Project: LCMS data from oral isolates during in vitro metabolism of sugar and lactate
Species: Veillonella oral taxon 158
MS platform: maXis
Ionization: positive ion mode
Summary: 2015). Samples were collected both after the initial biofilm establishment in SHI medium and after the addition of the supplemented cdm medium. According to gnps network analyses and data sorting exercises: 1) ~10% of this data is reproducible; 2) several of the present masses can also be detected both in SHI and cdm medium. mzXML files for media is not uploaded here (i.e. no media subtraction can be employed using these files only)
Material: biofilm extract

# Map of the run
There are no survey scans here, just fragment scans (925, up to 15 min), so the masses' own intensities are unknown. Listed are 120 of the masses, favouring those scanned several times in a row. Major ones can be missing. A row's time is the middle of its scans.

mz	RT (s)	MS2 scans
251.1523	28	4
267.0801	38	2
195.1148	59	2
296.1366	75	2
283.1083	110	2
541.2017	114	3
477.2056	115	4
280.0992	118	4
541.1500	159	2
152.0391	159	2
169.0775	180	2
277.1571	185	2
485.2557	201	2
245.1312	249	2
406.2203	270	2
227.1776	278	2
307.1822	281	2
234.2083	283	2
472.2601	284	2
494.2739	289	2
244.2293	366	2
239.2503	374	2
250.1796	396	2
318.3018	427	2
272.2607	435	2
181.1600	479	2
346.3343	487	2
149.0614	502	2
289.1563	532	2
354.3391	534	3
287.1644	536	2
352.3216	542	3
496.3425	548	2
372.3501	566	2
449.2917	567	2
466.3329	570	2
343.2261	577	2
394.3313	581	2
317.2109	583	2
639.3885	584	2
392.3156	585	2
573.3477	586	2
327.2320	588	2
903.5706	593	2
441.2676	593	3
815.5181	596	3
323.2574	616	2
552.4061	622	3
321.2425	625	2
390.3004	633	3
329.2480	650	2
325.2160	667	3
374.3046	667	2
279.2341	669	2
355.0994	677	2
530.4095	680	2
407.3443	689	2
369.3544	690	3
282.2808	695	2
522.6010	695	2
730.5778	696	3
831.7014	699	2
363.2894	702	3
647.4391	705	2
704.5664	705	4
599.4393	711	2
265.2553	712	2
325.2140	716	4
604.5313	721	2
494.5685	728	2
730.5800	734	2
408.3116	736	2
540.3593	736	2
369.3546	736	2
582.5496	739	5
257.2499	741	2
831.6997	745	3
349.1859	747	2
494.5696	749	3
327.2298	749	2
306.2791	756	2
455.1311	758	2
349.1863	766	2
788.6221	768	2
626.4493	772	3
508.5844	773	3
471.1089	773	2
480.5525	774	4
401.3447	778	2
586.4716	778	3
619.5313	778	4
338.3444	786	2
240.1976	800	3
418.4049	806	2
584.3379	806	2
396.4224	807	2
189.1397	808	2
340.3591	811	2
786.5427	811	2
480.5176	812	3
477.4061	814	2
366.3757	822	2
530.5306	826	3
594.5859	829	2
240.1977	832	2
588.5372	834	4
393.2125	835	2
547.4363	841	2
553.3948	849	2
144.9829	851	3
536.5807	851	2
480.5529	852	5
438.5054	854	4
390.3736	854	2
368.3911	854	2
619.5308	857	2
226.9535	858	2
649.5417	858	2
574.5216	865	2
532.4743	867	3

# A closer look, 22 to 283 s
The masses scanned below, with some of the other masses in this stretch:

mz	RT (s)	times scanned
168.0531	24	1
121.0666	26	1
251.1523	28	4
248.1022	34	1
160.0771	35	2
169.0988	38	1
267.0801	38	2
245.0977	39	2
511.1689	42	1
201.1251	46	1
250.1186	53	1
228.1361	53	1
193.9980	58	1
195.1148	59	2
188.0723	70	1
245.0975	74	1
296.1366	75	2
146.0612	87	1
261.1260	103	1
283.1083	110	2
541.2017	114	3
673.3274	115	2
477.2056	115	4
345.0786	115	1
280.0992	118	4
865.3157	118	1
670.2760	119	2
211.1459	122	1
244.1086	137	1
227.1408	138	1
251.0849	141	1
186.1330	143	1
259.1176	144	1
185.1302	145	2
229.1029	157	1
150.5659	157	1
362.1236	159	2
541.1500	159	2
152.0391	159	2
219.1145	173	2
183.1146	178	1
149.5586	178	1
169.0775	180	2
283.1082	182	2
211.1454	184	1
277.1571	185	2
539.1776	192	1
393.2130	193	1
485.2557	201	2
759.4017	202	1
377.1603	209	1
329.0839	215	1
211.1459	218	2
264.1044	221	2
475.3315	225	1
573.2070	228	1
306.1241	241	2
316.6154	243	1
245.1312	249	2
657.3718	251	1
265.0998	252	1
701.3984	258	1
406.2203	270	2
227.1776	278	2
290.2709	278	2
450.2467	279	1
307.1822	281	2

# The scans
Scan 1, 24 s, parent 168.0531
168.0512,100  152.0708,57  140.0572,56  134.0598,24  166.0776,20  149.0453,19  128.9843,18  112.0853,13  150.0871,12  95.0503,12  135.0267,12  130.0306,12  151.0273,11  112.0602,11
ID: Mass differences fit CO to 140.0572.

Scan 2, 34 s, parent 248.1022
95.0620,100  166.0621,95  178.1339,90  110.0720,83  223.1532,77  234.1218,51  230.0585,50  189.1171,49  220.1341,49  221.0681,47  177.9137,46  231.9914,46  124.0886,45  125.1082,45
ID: Small ions: 125.1082 C7H13N2+, 95.0620 C5H7N2+.

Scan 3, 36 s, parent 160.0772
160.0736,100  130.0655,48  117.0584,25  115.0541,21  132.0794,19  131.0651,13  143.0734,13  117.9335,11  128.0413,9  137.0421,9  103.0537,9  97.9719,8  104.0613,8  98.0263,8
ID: Ion formula probably C10H10NO+.

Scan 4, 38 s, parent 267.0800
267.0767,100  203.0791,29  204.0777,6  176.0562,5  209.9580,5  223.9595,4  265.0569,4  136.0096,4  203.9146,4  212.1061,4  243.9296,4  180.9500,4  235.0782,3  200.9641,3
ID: Ion formula probably C10H16N2NaO3S+. This scan alone may not settle the call.

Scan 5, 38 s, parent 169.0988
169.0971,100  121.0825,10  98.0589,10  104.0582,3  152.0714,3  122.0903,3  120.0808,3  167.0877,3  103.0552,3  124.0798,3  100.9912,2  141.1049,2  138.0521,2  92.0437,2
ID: Ion formula probably C8H13N2O2+. This scan alone may not settle the call.

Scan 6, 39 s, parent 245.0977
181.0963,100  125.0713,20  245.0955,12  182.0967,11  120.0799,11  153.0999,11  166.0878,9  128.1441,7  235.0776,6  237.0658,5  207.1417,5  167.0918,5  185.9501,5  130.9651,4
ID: Ion C10H17N2O3S+, likely [M+H]+ of C10H16N2O3S; structure open. This scan alone may not settle the call. Confidence 0.78.
Peaks:
m/z 120.0799 C8H10N+ (loss of C2H7NO3S)
m/z 125.0713 C6H9N2O+ (loss of C4H8O2S)
m/z 181.0963 C9H13N2O2+ (loss of CH4OS)
m/z 245.0955 precursor
Possible structures for C10H16N2O3S [M+H]+ (probability):
Cyclo(L-Pro-OMet), C[S+]([O-])CCC1NC(=O)C2CCCN2C1=O: 0.15
not listed: 0.85

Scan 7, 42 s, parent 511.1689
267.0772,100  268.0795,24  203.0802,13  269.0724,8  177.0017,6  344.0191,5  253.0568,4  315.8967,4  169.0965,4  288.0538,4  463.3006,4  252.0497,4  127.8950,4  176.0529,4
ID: Comes out with scan 6, and together they fit one molecule, C10H16N2O3S, as [M+H]+ there and [2M+Na]+ here. So this ion is probably C20H32N4NaO6S2+.
Peaks:
m/z 344.0191 C11H15NNaO6S2+ (loss of C9H17N3)

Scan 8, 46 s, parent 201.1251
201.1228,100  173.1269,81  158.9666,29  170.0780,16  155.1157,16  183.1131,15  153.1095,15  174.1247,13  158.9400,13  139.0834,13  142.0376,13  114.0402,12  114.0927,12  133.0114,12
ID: Ion formula probably C9H17N2O3+. This scan alone may not settle the call.

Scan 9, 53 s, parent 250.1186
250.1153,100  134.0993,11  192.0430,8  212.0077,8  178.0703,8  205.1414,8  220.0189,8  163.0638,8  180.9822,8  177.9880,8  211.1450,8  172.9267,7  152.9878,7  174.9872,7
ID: The ion is C10H17N3NaO3+. Another ion of the same compound would help confirm this.

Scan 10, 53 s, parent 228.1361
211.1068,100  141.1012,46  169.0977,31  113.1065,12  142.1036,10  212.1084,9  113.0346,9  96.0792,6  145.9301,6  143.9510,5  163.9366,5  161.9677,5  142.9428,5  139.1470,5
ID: Ion C10H18N3O3+, likely [M+H]+ of C10H17N3O3; structure open. Confidence 0.89.
Peaks:
m/z 96.0792 C6H10N+ (loss of C4H8N2O3)
m/z 113.0346 C4H5N2O2+ (loss of C6H13NO)
m/z 113.1065 C6H13N2+ (loss of C4H5NO3)
m/z 141.1012 C7H13N2O+ (loss of C3H5NO2)
m/z 169.0977 C8H13N2O2+ (loss of C2H5NO)
m/z 211.1068 C10H15N2O3+ (loss of NH3)
Possible structures for C10H17N3O3 [M+H]+ (probability):
CC(C)CC1NC(=O)C(CC(N)=O)NC1=O: 0.21
Cordycedipeptide A, CCC(C)C1NC(=O)C(CC(N)=O)NC1=O: 0.09
not listed: 0.70

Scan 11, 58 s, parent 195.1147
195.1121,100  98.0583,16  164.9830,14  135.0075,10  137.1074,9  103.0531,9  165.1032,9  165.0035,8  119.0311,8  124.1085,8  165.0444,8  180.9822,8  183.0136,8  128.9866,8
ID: Ion formula probably C10H15N2O2+. This scan alone may not settle the call.

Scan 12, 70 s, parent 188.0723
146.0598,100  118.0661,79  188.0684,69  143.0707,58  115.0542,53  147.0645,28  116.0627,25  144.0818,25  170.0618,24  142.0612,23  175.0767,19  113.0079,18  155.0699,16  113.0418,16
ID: The ion is C11H10NO2+.

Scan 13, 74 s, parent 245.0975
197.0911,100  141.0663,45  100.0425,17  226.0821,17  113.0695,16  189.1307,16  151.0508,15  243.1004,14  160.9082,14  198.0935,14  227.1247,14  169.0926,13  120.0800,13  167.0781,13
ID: [M+H]+ of C10H16N2O3S; a weak lead is CSCCC1NC(=O)C2CC(O)CN2C1=O or something close to it. This scan alone may not settle the call. Confidence 0.54.
Peaks:
m/z 113.0695 C5H9N2O+ (loss of C5H8O2S)
m/z 120.0800 C8H10N+ (loss of C2H7NO3S)
m/z 141.0663 C6H9N2O2+ (loss of C4H8OS)
m/z 151.0508 C7H7N2O2+
m/z 197.0911 C9H13N2O3+ (loss of CH4S)

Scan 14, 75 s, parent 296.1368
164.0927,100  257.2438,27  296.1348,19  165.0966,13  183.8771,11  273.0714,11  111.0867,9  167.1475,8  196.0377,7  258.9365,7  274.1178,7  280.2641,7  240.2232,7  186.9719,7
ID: Ion C12H18N5O4+, likely [M+H]+ of C12H17N5O4; structure open. This scan alone may not settle the call. Confidence 0.79.
Peaks:
m/z 164.0927 C7H10N5+ (loss of C5H8O4)
m/z 296.1348 precursor
Possible structures for C12H17N5O4 [M+H]+ (probability):
N6,N6-Dimethyladenosine, CN(C)c1ncnc2c1ncn2C1OC(CO)C(O)C1O: 0.15
n6-ethyladenosine, CCNc1ncnc2c1ncn2C1OC(CO)C(O)C1O: 0.05
CCn1cnc2c(ncn2C2OC(CO)C(O)C2O)c1=N: 0.03
not listed: 0.77

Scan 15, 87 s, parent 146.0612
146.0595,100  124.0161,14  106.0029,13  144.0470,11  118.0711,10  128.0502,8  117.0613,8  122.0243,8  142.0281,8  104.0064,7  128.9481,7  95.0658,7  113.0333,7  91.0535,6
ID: The ion is C9H8NO+. This scan alone may not settle the call.

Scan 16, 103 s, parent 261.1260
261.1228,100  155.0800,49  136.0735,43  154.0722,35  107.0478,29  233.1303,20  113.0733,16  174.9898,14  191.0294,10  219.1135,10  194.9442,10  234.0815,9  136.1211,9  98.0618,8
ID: [M+H]+ of C14H16N2O3; a weak lead is cyclo(tyrosyl-prolyl), O=C1NC(Cc2ccc(O)cc2)C(=O)N2CCCC12 or something close to it.

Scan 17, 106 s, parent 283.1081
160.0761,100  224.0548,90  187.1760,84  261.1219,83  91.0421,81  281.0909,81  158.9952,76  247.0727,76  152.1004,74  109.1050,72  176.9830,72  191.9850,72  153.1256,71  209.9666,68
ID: Ion formula probably C14H16N2NaO3+. Another ion of the same compound would help confirm this.

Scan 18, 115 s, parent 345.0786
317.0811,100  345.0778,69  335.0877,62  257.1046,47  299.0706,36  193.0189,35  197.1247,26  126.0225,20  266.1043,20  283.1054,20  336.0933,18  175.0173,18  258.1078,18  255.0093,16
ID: Mass differences fit CO to 317.0811, CH2O2 to 299.0706.

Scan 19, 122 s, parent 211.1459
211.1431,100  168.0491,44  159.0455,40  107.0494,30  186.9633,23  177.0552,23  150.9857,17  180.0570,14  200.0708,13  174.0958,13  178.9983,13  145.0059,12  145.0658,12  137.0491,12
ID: Ion formula probably C11H19N2O2+. This scan alone may not settle the call. Some main peaks are unassigned, so the spectrum may be mixed.

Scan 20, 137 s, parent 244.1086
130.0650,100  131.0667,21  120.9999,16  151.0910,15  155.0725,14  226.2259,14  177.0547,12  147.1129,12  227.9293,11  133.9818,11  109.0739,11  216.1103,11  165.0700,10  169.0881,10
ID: Ion formula probably C13H14N3O2+. This scan alone may not settle the call. Confidence 0.73.
Peaks:
m/z 109.0739 C6H9N2+ (loss of C7H5NO2)
m/z 130.0650 C9H8N+ (loss of C4H6N2O2)
m/z 216.1103 C12H14N3O+ (loss of CO)

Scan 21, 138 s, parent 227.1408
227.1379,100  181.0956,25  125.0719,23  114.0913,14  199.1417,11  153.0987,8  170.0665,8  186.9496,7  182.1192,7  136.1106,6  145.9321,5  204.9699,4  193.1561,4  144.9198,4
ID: The ion is C11H19N2O3+. This scan alone may not settle the call.

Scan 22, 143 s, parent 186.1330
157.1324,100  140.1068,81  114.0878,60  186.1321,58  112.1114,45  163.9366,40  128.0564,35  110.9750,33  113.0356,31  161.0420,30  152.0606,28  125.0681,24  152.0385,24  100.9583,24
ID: Ion formula probably C9H17N2O2+. What was isolated is the M+1 isotope of that ion.

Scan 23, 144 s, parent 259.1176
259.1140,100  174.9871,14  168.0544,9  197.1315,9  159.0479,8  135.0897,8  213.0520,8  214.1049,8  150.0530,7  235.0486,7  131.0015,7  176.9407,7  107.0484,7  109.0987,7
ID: Mass differences fit C3H9NO2 to 168.0544.

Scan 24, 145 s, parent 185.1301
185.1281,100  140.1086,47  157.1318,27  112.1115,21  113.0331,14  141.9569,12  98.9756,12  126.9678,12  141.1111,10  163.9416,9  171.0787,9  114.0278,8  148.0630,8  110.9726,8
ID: The ion is C9H17N2O2+. This scan alone may not settle the call.

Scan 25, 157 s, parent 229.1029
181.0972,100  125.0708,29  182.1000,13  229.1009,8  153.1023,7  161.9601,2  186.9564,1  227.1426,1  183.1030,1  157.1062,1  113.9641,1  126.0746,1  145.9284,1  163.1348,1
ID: [M+H]+ of C10H16N2O2S; a weak lead is cyclo(methionylpropyl), CSCCC1NC(=O)C2CCCN2C1=O or something close to it. Confidence 0.60.
Peaks:
m/z 125.0708 C6H9N2O+ (loss of C4H8OS)
m/z 153.1023 C8H13N2O+ (loss of C2H4OS)
m/z 181.0972 C9H13N2O2+ (loss of CH4S)
m/z 229.1009 precursor

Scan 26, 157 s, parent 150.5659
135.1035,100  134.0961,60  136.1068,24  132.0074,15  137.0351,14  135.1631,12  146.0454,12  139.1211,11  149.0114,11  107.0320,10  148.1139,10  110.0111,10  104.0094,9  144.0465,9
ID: Unassigned.

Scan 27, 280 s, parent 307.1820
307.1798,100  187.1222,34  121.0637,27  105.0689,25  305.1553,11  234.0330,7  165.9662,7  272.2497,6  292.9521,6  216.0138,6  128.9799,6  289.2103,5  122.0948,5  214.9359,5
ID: Ion formula probably C20H23N2O+.

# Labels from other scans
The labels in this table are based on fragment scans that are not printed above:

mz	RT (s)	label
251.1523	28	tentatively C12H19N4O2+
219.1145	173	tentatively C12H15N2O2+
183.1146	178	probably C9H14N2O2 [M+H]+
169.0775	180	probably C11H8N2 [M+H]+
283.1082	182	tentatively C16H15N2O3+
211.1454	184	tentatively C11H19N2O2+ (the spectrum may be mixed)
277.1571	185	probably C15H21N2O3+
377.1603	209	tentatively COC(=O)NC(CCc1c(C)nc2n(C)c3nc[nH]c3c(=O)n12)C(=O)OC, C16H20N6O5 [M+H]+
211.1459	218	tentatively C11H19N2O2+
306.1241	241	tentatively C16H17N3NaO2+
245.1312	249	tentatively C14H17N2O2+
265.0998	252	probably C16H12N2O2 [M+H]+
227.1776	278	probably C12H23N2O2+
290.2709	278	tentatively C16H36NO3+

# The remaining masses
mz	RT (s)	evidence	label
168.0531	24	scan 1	not assigned
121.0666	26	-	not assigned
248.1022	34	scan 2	not assigned
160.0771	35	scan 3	tentatively C10H10NO+
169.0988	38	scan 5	tentatively C8H13N2O2+
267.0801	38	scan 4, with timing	probably [M+Na]+ of the molecule that gives 245.0977 (C10H16N2O3S)
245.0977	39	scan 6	probably C10H16N2O3S [M+H]+
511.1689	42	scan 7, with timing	probably [2M+Na]+ of the molecule that gives 245.0977 (C10H16N2O3S)
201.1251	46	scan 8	tentatively C9H17N2O3+
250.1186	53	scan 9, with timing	probably [M+Na]+ of the molecule that gives 228.1361 (C10H17N3O3)
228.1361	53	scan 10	probably C10H17N3O3 [M+H]+
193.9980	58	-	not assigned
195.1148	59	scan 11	tentatively C10H15N2O2+
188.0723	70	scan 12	probably C11H10NO2+
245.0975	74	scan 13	tentatively CSCCC1NC(=O)C2CC(O)CN2C1=O or an isomer, C10H16N2O3S [M+H]+
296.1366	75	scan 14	probably C12H17N5O4 [M+H]+
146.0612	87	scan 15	probably C9H8NO+
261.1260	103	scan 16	tentatively cyclo(tyrosyl-prolyl) or an isomer, C14H16N2O3 [M+H]+
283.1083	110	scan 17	tentatively C14H16N2NaO3+
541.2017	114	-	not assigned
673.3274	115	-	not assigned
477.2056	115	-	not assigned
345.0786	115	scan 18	not assigned
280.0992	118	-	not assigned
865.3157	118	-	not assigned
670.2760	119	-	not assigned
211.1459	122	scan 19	tentatively C11H19N2O2+ (the spectrum may be mixed)
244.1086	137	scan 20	tentatively C13H14N3O2+
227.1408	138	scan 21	probably C11H19N2O3+
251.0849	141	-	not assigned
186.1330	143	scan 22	perhaps an isotope peak of C9H17N2O2+
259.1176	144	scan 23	not assigned
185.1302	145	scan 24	probably C9H17N2O2+
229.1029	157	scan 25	tentatively cyclo(methionylpropyl) or an isomer, C10H16N2O2S [M+H]+
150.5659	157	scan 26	not assigned
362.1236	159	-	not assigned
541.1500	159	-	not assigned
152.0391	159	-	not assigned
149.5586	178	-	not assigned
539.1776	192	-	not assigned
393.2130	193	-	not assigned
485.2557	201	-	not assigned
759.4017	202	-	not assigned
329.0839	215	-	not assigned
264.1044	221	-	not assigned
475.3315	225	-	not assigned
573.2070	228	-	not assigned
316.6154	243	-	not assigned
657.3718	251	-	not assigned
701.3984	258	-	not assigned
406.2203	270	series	likely a PEG-type polymer or detergent, one of a series with steps of C2H4O
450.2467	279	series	likely a PEG-type polymer or detergent, one of a series with steps of C2H4O
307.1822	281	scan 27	tentatively C20H23N2O+

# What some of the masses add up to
- At 39 s, 3 masses probably come from one molecule, C10H16N2O3S: 245.0977 [M+H]+, 267.0801 [M+Na]+ and 511.1689 [2M+Na]+.
- At 53 s, 2 masses probably come from one molecule, C10H17N3O3: 228.1361 [M+H]+ and 250.1186 [M+Na]+.